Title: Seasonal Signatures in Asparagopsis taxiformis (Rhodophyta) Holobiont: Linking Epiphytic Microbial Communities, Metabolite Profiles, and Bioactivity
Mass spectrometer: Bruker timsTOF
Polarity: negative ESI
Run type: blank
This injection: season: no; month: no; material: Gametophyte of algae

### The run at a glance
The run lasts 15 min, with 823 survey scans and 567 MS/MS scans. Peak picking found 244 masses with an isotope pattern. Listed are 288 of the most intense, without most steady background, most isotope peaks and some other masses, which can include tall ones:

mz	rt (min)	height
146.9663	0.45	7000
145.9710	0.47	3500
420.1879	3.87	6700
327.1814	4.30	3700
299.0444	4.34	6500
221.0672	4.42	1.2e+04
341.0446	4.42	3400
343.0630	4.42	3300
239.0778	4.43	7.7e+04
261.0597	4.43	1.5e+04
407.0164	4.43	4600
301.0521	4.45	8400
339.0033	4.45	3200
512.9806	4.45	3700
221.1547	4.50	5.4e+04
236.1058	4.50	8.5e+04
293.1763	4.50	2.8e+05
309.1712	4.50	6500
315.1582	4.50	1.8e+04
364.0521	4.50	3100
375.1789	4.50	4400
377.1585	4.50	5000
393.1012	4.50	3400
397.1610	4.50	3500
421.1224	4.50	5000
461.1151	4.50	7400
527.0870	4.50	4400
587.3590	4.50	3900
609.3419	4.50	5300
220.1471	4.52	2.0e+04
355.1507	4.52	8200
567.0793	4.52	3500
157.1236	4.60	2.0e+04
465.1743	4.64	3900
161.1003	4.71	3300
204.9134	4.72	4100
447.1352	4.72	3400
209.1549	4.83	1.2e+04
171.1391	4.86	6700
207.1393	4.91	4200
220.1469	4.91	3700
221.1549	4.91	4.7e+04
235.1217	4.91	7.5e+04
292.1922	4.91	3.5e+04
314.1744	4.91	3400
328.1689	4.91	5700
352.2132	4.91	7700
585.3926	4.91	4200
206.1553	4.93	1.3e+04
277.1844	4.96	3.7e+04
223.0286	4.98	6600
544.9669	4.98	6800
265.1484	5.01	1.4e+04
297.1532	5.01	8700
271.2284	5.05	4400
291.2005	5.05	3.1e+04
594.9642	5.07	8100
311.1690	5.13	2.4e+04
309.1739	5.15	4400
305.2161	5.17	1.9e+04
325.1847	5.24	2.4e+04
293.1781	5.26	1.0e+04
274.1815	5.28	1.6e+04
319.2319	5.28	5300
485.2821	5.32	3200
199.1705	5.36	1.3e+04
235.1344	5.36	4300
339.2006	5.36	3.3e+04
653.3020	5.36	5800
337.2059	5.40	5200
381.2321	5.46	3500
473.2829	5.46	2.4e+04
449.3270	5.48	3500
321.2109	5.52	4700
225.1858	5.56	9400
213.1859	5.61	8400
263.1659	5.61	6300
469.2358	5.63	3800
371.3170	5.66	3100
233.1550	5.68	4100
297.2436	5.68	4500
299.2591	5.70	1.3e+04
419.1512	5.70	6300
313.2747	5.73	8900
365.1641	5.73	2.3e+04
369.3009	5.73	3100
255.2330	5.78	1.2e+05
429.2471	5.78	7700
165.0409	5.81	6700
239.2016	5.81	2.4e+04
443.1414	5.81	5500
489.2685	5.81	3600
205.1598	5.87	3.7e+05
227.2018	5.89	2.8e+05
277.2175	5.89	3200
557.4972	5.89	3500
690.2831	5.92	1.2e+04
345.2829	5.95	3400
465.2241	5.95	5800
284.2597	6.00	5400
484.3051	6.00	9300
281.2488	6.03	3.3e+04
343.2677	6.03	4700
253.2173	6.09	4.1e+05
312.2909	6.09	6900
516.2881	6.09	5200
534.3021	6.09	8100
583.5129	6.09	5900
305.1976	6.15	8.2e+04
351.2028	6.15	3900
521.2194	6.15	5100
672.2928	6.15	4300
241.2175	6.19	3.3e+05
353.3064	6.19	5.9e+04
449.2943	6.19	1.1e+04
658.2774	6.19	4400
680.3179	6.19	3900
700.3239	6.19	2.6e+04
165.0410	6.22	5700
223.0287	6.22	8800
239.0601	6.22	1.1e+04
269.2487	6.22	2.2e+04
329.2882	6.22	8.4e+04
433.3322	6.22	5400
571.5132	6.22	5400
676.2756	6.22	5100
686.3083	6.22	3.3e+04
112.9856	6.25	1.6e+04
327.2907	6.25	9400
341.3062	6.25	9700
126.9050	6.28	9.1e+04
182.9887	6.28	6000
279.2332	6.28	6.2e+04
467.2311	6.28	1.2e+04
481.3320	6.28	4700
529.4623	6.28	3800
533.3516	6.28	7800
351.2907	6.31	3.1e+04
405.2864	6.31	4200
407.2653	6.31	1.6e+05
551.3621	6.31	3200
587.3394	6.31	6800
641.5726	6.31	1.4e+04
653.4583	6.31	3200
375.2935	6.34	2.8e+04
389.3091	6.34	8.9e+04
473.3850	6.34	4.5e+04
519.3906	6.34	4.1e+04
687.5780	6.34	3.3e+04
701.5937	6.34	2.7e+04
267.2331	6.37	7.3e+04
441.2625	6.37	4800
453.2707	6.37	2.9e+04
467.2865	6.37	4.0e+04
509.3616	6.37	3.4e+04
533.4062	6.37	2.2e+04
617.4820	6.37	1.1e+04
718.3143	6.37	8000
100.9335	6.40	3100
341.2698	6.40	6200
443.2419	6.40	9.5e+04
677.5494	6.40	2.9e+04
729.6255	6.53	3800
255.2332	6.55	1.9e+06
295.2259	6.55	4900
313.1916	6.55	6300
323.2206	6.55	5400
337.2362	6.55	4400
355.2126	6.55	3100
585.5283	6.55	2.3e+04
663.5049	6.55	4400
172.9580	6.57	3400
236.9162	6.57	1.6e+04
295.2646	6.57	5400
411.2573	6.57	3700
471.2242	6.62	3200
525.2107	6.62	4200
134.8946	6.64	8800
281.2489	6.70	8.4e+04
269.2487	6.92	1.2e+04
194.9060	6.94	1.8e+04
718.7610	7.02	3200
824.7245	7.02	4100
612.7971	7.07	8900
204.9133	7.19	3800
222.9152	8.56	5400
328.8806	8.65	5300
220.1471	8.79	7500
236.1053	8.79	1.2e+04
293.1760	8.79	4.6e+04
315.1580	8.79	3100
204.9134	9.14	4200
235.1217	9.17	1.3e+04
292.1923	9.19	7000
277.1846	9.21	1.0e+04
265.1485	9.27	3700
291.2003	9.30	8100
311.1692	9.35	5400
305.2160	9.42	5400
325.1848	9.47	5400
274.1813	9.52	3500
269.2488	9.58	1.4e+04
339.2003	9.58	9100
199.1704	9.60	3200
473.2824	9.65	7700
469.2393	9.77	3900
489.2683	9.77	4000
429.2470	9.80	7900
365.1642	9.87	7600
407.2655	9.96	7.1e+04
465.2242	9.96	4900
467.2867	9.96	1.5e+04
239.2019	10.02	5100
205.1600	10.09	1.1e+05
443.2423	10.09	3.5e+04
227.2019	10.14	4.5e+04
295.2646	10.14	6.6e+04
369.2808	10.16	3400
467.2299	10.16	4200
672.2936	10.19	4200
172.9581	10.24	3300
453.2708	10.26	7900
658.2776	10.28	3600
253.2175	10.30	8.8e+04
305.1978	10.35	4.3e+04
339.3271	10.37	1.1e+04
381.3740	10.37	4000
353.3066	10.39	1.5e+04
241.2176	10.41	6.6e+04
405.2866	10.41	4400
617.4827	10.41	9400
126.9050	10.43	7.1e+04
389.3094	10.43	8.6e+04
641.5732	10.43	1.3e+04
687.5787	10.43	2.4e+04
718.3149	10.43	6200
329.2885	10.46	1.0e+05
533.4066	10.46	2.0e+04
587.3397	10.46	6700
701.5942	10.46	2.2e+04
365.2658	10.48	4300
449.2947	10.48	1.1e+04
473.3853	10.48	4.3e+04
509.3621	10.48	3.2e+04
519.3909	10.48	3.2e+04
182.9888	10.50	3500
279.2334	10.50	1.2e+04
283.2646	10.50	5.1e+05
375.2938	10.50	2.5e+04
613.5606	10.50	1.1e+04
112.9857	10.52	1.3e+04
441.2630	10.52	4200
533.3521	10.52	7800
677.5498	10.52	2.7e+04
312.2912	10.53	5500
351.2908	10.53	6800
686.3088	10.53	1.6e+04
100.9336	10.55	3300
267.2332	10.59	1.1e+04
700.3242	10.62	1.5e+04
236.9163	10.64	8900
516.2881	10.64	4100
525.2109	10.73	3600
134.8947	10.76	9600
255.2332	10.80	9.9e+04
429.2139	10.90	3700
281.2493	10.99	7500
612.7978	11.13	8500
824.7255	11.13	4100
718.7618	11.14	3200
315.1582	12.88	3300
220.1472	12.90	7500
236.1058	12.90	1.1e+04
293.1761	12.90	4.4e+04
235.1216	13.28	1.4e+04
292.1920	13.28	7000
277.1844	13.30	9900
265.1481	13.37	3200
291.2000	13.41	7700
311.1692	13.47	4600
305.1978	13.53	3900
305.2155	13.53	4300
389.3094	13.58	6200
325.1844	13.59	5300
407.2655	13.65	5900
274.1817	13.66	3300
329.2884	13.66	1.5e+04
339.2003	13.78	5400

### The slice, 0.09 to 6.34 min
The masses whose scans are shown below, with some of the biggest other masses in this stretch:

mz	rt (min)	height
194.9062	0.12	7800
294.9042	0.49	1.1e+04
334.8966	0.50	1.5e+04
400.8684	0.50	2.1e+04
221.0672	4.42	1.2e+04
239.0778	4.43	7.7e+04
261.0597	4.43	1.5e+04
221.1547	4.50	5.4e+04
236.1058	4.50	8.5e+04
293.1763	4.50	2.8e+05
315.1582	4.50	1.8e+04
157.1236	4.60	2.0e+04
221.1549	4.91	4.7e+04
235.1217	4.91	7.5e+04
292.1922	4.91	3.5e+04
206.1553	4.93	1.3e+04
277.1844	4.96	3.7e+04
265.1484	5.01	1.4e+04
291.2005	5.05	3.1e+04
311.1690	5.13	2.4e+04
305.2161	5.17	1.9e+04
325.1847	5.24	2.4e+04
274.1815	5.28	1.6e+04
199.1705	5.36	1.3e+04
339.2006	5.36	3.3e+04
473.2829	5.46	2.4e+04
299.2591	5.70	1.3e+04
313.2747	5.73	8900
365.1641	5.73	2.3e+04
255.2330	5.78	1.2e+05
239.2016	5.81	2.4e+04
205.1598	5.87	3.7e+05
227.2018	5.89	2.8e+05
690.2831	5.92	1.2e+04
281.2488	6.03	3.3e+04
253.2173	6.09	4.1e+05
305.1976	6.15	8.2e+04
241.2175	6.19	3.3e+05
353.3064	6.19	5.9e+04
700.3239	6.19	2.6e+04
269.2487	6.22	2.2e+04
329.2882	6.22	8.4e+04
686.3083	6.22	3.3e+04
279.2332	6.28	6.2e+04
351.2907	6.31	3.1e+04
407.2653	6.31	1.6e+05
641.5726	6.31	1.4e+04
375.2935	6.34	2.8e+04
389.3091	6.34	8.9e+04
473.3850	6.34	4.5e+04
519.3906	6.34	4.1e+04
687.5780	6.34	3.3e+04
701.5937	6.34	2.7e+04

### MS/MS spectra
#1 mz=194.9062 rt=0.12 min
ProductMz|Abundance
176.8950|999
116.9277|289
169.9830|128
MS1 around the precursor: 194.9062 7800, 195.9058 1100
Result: Likely inorganic or metal-containing ion.

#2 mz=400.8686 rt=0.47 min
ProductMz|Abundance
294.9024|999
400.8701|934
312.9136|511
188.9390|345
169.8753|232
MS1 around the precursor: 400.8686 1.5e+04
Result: Likely inorganic or metal-containing ion.

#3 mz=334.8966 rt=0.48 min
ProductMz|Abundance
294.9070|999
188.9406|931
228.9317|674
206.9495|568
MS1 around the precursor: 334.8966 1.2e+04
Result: Likely inorganic or metal-containing ion.

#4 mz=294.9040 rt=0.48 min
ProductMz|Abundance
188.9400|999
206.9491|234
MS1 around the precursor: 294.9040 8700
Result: Likely inorganic or metal-containing ion.

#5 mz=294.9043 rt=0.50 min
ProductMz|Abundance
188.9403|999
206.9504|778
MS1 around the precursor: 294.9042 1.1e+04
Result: Likely inorganic or metal-containing ion. A better scan would help confirm this.

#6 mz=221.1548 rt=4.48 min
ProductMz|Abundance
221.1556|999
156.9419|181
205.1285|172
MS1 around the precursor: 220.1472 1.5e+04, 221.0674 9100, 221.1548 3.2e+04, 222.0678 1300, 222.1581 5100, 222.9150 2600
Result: The ion is C14H21O2-. Possibly formed in the source.

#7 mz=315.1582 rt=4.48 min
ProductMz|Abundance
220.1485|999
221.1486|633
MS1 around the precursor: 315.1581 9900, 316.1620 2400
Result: The ion is C17H24NaO4-. This ion alone may not settle the call.

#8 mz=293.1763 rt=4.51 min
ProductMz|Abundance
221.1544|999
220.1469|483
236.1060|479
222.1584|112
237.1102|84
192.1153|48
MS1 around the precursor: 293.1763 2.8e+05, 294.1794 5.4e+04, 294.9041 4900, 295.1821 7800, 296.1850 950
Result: Tentatively CC(C)(C)C1=CC(O)(CCC(=O)O)C=C(C(C)(C)C)C1=O or a related isomer (C17H26O4, [M-H]-). Class: Prenol lipids.
Chance of each structure for C17H26O4 [M-H]-: 0.34 CC(C)(C)C1=CC(O)(CCC(=O)O)C=C(C(C)(C)C)C1=O | 0.10 2-(3,5-ditert-butyl-4-hydroxyphenoxy)propanoic acid, CC(Oc1cc(C(C)(C)C)c(O)c(C(C)(C)C)c1)C(=O)O | 0.56 other
Peak assignments: 220.1469: C14H20O2-• | 221.1544: C14H21O2- (loss of C3H4O2) | 236.1060: C13H16O4-•

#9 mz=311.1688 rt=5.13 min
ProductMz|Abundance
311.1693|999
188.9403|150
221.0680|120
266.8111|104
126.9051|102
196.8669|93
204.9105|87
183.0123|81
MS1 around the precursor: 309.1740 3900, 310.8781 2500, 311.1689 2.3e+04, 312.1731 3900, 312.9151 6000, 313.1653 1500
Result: Ion formula probably C17H27O3S-. A better scan would help confirm this.

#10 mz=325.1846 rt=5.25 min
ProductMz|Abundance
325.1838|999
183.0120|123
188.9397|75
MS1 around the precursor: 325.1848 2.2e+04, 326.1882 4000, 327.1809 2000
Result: Ion formula probably C18H29O3S-. Class: Benzene and substituted derivatives.
Chance of each structure for C18H30O3S [M-H]-: 0.15 4-dodecan-3-ylbenzenesulfonic acid, CCCCCCCCCC(CC)c1ccc(S(=O)(=O)O)cc1 | 0.05 Dodecylbenzenesulfonic acid, CCCCCCCCCCCCc1ccc(S(=O)(=O)O)cc1 | 0.05 4-dodecan-2-ylbenzenesulfonic acid, CCCCCCCCCCC(C)c1ccc(S(=O)(=O)O)cc1 | 0.04 2-dodecylbenzenesulfonic acid, CCCCCCCCCCCCc1ccccc1S(=O)(=O)O | 0.04 4-dodecan-5-ylbenzenesulfonic acid, CCCCCCCC(CCCC)c1ccc(S(=O)(=O)O)cc1 | 0.67 other
Peak assignments: 183.0120: C8H7O3S- | 325.1838: precursor

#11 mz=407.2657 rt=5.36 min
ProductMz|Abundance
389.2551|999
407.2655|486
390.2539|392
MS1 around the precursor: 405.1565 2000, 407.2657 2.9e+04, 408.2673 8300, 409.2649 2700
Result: Ion formula probably C20H39O8-. A better scan would help confirm this.
Peak assignments: 389.2551: C20H37O7- (loss of H2O) | 407.2655: precursor

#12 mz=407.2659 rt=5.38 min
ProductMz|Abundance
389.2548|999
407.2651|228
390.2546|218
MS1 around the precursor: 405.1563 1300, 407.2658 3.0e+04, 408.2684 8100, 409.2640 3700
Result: Ion formula probably C20H39O8-. A better scan would help confirm this.
Peak assignments: 389.2548: C20H37O7- (loss of H2O) | 407.2651: precursor

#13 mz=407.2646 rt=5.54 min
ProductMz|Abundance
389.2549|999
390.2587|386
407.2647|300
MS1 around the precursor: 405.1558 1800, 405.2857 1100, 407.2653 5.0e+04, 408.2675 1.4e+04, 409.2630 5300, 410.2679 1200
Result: Ion formula probably C20H39O8-. A better scan would help confirm this.
Peak assignments: 389.2549: C20H37O7- (loss of H2O) | 407.2647: precursor

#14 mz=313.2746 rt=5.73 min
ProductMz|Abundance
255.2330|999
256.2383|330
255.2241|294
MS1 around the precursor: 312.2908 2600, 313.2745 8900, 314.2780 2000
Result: Ion C19H37O3-, likely [M-H]- of C19H38O3; structure open. A better scan would help confirm this.
Peak assignments: 255.2330: C16H31O2- (loss of C3H6O)

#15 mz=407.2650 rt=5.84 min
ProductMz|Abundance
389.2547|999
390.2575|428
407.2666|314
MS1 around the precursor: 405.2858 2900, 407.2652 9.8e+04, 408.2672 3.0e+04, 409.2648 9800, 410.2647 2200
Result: Ion formula probably C20H39O8-. A better scan would help confirm this.
Peak assignments: 389.2547: C20H37O7- (loss of H2O) | 407.2666: precursor

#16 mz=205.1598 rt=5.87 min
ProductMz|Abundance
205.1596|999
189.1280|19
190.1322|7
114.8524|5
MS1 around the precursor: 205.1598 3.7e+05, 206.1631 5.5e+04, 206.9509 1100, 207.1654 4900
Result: Tentatively 2,4-di-tert-Butylphenol, CC(C)(C)c1ccc(O)c(C(C)(C)C)c1 or a related isomer (C14H22O, [M-H]-).
Chance of each structure for C14H22O [M-H]-: 0.47 2,4-di-tert-Butylphenol, CC(C)(C)c1ccc(O)c(C(C)(C)C)c1 | 0.31 2,6-Di-tert-butylphenol, CC(C)(C)c1cccc(C(C)(C)C)c1O | 0.10 2,5-Di-tert-butylphenol, CC(C)(C)c1ccc(C(C)(C)C)c(O)c1 | 0.12 other
Peak assignments: 189.1280: C13H17O- (loss of CH4) | 205.1596: precursor

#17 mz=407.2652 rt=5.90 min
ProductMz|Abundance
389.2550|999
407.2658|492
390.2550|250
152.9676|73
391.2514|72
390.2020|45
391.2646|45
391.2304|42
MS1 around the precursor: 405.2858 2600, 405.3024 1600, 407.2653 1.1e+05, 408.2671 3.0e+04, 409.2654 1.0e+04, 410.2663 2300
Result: Ion formula probably C20H39O8-. A better scan would help confirm this.
Peak assignments: 389.2550: C20H37O7- (loss of H2O) | 407.2658: precursor

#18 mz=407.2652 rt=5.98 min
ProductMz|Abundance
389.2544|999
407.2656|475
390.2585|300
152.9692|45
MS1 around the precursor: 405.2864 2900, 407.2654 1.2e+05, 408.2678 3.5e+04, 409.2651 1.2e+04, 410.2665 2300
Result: Ion formula probably C20H39O8-. A better scan would help confirm this.
Peak assignments: 389.2544: C20H37O7- (loss of H2O) | 407.2656: precursor

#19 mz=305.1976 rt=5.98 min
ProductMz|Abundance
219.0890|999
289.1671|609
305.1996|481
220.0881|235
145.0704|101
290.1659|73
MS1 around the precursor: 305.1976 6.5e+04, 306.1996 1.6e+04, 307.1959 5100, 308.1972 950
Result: Candidate ion formulas, none certain: C16H25N4O2-, score 0.08.

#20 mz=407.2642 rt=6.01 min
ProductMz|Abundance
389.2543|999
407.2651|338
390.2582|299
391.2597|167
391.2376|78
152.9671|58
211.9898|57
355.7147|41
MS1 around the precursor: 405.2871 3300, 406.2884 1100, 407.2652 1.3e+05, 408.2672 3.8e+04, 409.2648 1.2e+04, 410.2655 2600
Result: Ion formula probably C20H39O8-. A better scan would help confirm this.
Peak assignments: 389.2543: C20H37O7- (loss of H2O) | 407.2651: precursor

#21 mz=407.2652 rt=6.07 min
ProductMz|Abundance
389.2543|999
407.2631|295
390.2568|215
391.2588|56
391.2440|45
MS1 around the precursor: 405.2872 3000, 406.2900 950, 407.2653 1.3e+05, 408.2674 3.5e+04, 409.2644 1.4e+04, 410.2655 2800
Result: Ion formula probably C20H39O8-. A better scan would help confirm this.
Peak assignments: 389.2543: C20H37O7- (loss of H2O) | 407.2631: precursor

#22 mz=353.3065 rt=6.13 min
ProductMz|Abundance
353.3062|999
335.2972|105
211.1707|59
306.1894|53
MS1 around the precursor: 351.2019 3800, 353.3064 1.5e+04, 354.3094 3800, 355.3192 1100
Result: Ion C22H41O3-, likely [M-H]- of C22H42O3; structure open.

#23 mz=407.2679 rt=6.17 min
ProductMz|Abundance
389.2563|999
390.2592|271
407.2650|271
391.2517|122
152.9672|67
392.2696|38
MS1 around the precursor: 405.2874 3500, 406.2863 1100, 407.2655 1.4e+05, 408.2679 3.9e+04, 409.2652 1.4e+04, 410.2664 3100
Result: Mass differences fit H2O to 389.2563. Candidate ion formulas, none certain: C21H35N4O4-, score 0.18.

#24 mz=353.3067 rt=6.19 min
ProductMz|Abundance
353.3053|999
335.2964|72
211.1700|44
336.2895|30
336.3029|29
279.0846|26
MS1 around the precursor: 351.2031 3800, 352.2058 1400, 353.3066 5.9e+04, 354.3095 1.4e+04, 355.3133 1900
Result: Ion C22H41O3-, likely [M-H]- of C22H42O3; structure open.
Chance of each structure for C22H42O3 [M-H]-: 0.33 12-(3-octyloxiran-2-yl)dodecanoic acid, CCCCCCCCC1OC1CCCCCCCCCCCC(=O)O | 0.12 15-oxodocosanoic acid, CCCCCCCC(=O)CCCCCCCCCCCCCC(=O)O | 0.03 14-oxodocosanoic acid, CCCCCCCCC(=O)CCCCCCCCCCCCC(=O)O | 0.52 other
Peak assignments: 211.1700: C13H23O2- | 335.2964: C22H39O2- (loss of H2O) | 353.3053: precursor

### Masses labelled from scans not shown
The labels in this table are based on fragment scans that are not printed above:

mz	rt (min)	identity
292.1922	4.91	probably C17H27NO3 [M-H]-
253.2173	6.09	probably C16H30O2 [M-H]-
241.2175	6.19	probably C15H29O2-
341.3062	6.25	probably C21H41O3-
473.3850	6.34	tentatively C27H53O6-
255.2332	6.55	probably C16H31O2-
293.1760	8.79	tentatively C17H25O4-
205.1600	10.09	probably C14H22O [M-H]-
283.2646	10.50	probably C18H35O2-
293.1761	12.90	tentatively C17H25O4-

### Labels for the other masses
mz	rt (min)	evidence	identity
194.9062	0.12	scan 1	probably an inorganic or metal-containing ion
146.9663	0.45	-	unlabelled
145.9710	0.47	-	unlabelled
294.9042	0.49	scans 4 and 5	probably an inorganic or metal-containing ion
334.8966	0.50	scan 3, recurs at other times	probably an inorganic or metal-containing ion (perhaps background, or a peak's tail)
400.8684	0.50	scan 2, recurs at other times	probably an inorganic or metal-containing ion (perhaps background, or a peak's tail)
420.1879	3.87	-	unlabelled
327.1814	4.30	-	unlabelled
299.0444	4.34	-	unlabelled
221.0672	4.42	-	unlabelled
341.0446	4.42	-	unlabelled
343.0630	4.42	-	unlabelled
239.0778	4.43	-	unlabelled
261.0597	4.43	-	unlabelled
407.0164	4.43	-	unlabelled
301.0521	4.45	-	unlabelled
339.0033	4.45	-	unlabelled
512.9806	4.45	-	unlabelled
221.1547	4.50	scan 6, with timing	C14H21O2-, probably an in-source fragment of the molecule that gives 293.1763 (tentatively CC(C)(C)C1=CC(O)(CCC(=O)O)C=C(C(C)(C)C)C1=O or an isomer), usually a lab contaminant
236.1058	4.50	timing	probably an in-source fragment of the molecule that gives 293.1763 (tentatively CC(C)(C)C1=CC(O)(CCC(=O)O)C=C(C(C)(C)C)C1=O or an isomer), usually a lab contaminant
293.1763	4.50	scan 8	tentatively CC(C)(C)C1=CC(O)(CCC(=O)O)C=C(C(C)(C)C)C1=O or an isomer, C17H26O4 [M-H]-, usually a lab contaminant
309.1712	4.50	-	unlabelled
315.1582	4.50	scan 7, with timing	probably [M+Na-2H]- of the molecule that gives 293.1763 (tentatively CC(C)(C)C1=CC(O)(CCC(=O)O)C=C(C(C)(C)C)C1=O or an isomer), usually a lab contaminant
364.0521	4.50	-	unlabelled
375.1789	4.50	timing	probably [M-H+CH3COONa]- of the molecule that gives 293.1763 (tentatively CC(C)(C)C1=CC(O)(CCC(=O)O)C=C(C(C)(C)C)C1=O or an isomer), usually a lab contaminant
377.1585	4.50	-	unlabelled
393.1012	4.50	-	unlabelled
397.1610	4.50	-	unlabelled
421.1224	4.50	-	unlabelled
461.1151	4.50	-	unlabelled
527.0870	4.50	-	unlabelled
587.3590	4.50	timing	probably [2M-H]- of the molecule that gives 293.1763 (tentatively CC(C)(C)C1=CC(O)(CCC(=O)O)C=C(C(C)(C)C)C1=O or an isomer), usually a lab contaminant
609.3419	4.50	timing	probably [2M+Na-2H]- of the molecule that gives 293.1763 (tentatively CC(C)(C)C1=CC(O)(CCC(=O)O)C=C(C(C)(C)C)C1=O or an isomer), usually a lab contaminant
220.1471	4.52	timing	probably an in-source fragment of the molecule that gives 293.1763 (tentatively CC(C)(C)C1=CC(O)(CCC(=O)O)C=C(C(C)(C)C)C1=O or an isomer), usually a lab contaminant
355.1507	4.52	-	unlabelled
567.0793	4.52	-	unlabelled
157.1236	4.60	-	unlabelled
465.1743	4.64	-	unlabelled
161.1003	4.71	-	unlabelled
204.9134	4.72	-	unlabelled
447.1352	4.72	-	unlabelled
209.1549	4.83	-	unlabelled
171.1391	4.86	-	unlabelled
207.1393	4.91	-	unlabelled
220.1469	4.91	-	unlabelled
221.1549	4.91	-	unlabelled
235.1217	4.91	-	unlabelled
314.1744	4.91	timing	probably [M+Na-2H]- of the molecule that gives 292.1922 (C17H27NO3)
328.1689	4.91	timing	probably [M+Cl]- of the molecule that gives 292.1922 (C17H27NO3)
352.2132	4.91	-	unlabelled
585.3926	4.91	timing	probably [2M-H]- of the molecule that gives 292.1922 (C17H27NO3)
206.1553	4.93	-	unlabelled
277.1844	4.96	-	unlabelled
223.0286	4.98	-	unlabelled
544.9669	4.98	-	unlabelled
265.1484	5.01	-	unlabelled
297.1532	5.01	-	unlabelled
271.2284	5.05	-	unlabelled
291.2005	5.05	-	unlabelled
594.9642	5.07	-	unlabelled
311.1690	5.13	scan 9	tentatively C17H27O3S-
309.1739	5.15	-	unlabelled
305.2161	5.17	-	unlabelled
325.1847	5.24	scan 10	tentatively C18H29O3S-
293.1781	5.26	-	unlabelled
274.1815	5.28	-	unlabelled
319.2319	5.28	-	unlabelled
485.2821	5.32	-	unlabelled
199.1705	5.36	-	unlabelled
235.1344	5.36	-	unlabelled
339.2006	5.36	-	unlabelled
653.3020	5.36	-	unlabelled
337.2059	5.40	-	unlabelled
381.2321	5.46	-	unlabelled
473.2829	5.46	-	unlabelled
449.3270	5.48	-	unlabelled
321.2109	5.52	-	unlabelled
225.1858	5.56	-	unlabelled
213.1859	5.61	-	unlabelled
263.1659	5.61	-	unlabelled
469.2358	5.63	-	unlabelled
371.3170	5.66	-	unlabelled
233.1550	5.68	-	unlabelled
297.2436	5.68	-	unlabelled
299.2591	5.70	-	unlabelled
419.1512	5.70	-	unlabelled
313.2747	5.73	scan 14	probably C19H38O3 [M-H]-
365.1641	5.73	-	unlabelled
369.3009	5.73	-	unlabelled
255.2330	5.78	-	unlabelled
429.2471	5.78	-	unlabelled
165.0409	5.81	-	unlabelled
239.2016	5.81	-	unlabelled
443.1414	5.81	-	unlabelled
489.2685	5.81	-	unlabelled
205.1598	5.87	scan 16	tentatively 2,4-di-tert-Butylphenol or an isomer, C14H22O [M-H]-, usually a lab contaminant
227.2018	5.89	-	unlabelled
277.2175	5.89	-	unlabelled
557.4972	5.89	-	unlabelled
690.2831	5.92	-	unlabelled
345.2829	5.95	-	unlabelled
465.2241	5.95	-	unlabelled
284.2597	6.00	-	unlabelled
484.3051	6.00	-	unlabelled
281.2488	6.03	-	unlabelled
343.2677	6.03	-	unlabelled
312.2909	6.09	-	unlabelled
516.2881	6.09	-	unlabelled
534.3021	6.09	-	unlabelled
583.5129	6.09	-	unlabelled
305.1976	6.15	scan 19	unlabelled
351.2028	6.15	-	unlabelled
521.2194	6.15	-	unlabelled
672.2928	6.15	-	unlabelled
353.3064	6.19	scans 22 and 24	probably C22H42O3 [M-H]-
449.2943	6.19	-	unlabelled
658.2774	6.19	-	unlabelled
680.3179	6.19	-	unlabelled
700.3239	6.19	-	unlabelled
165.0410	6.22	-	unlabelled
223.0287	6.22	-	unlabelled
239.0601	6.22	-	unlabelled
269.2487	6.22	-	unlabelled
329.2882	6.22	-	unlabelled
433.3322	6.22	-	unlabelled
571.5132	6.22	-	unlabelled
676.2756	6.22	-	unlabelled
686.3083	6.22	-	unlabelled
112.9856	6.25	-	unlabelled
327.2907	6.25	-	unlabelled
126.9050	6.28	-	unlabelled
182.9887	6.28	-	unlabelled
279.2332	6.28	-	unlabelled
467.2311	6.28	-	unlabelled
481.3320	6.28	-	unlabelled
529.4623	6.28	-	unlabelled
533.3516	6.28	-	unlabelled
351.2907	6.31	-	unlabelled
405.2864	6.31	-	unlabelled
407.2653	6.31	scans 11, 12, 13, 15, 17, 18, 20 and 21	tentatively C20H39O8-, which with 453.2707 and 443.2419 fits [M-H]- of C20H40O8
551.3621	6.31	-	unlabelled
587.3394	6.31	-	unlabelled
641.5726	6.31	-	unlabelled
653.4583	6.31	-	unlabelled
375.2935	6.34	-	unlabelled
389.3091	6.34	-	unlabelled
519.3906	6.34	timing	probably [M+HCOO]- of the molecule that gives 473.3850 (tentatively C27H54O6)
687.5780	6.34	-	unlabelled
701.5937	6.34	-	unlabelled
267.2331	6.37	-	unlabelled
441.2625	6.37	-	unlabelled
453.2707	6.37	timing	probably [M+HCOO]- of the molecule that gives 407.2653 (tentatively C20H40O8)
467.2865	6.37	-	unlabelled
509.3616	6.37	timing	probably [M+Cl]- of the molecule that gives 473.3850 (tentatively C27H54O6)
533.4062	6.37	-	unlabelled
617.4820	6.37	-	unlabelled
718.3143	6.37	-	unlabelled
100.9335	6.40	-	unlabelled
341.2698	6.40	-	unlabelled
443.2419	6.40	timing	probably [M+Cl]- of the molecule that gives 407.2653 (tentatively C20H40O8)
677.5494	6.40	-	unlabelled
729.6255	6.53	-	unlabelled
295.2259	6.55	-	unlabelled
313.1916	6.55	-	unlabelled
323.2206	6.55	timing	probably [M-H+HCOONa]- of the molecule that gives 255.2332 (C16H32O2)
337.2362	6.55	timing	probably [M-H+CH3COONa]- of the molecule that gives 255.2332 (C16H32O2)
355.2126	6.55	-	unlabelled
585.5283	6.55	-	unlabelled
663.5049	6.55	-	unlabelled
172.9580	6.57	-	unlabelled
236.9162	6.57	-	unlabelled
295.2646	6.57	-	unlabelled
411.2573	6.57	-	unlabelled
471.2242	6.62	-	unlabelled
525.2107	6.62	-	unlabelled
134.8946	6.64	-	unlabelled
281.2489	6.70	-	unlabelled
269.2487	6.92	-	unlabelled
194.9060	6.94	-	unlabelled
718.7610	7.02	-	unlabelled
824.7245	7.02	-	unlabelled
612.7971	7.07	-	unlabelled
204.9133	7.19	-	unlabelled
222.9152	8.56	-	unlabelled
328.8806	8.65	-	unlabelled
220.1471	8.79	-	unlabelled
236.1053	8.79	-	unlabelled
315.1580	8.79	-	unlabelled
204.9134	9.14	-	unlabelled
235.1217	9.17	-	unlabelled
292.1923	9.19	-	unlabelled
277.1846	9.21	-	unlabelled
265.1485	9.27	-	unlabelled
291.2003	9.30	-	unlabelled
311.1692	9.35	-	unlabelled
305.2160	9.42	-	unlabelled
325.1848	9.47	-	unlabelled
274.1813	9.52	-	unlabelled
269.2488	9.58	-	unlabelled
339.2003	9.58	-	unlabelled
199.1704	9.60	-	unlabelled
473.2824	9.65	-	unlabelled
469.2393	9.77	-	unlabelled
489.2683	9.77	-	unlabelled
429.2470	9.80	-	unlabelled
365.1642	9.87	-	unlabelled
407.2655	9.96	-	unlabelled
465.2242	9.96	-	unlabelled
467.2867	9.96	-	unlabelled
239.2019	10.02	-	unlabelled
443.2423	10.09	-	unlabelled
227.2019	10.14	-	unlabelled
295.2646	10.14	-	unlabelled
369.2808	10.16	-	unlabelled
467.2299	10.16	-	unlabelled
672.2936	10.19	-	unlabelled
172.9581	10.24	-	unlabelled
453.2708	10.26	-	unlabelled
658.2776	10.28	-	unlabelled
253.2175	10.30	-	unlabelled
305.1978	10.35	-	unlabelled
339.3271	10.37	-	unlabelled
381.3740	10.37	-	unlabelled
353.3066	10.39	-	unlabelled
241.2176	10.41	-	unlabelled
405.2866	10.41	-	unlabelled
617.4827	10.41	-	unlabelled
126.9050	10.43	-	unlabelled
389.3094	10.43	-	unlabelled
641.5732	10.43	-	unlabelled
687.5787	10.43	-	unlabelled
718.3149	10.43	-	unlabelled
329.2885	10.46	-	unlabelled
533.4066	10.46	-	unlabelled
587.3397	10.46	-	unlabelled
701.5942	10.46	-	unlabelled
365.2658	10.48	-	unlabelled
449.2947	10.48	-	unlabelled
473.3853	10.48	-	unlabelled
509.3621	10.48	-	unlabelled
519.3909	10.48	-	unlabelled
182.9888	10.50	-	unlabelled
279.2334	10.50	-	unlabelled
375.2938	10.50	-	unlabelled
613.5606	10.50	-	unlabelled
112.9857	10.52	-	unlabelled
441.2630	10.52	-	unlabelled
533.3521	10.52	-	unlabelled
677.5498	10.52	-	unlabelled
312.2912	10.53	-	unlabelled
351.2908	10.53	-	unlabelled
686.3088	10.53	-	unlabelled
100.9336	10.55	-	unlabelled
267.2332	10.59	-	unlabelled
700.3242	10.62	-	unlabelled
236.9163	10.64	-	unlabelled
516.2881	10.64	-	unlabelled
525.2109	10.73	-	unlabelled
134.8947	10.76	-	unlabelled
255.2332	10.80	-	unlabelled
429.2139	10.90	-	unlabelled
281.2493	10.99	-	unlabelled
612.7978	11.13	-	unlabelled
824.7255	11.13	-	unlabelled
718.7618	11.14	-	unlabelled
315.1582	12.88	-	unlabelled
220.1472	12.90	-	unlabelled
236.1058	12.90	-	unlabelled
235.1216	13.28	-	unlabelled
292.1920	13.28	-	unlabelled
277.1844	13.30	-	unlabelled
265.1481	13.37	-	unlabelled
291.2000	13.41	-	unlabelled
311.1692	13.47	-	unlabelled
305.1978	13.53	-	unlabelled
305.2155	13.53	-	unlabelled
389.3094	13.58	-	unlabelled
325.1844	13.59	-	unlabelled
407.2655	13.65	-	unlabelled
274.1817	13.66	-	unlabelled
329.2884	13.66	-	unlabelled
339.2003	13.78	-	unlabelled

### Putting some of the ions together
- At 4.50 min, 8 masses probably come from one molecule, tentatively CC(C)(C)C1=CC(O)(CCC(=O)O)C=C(C(C)(C)C)C1=O or an isomer (C17H26O4), usually a lab contaminant: 293.1763 [M-H]-, 315.1582 [M+Na-2H]-, 375.1789 [M-H+CH3COONa]-, 587.3590 [2M-H]-, 609.3419 [2M+Na-2H]-, 220.1471 fragment, 221.1547 fragment and 236.1058 fragment.
- At 4.91 min, 4 masses probably come from one molecule, C17H27NO3: 292.1922 [M-H]-, 328.1689 [M+Cl]-, 314.1744 [M+Na-2H]- and 585.3926 [2M-H]-.
- At 6.31 min, 3 masses probably come from one molecule, C20H40O8: 407.2653 [M-H]-, 453.2707 [M+HCOO]- and 443.2419 [M+Cl]-.
- At 6.34 min, 3 masses probably come from one molecule, C27H54O6: 473.3850 [M-H]-, 519.3906 [M+HCOO]- and 509.3616 [M+Cl]-.
- At 6.55 min, 3 masses probably come from one molecule, C16H32O2: 255.2332 [M-H]-, 323.2206 [M-H+HCOONa]- and 337.2362 [M-H+CH3COONa]-.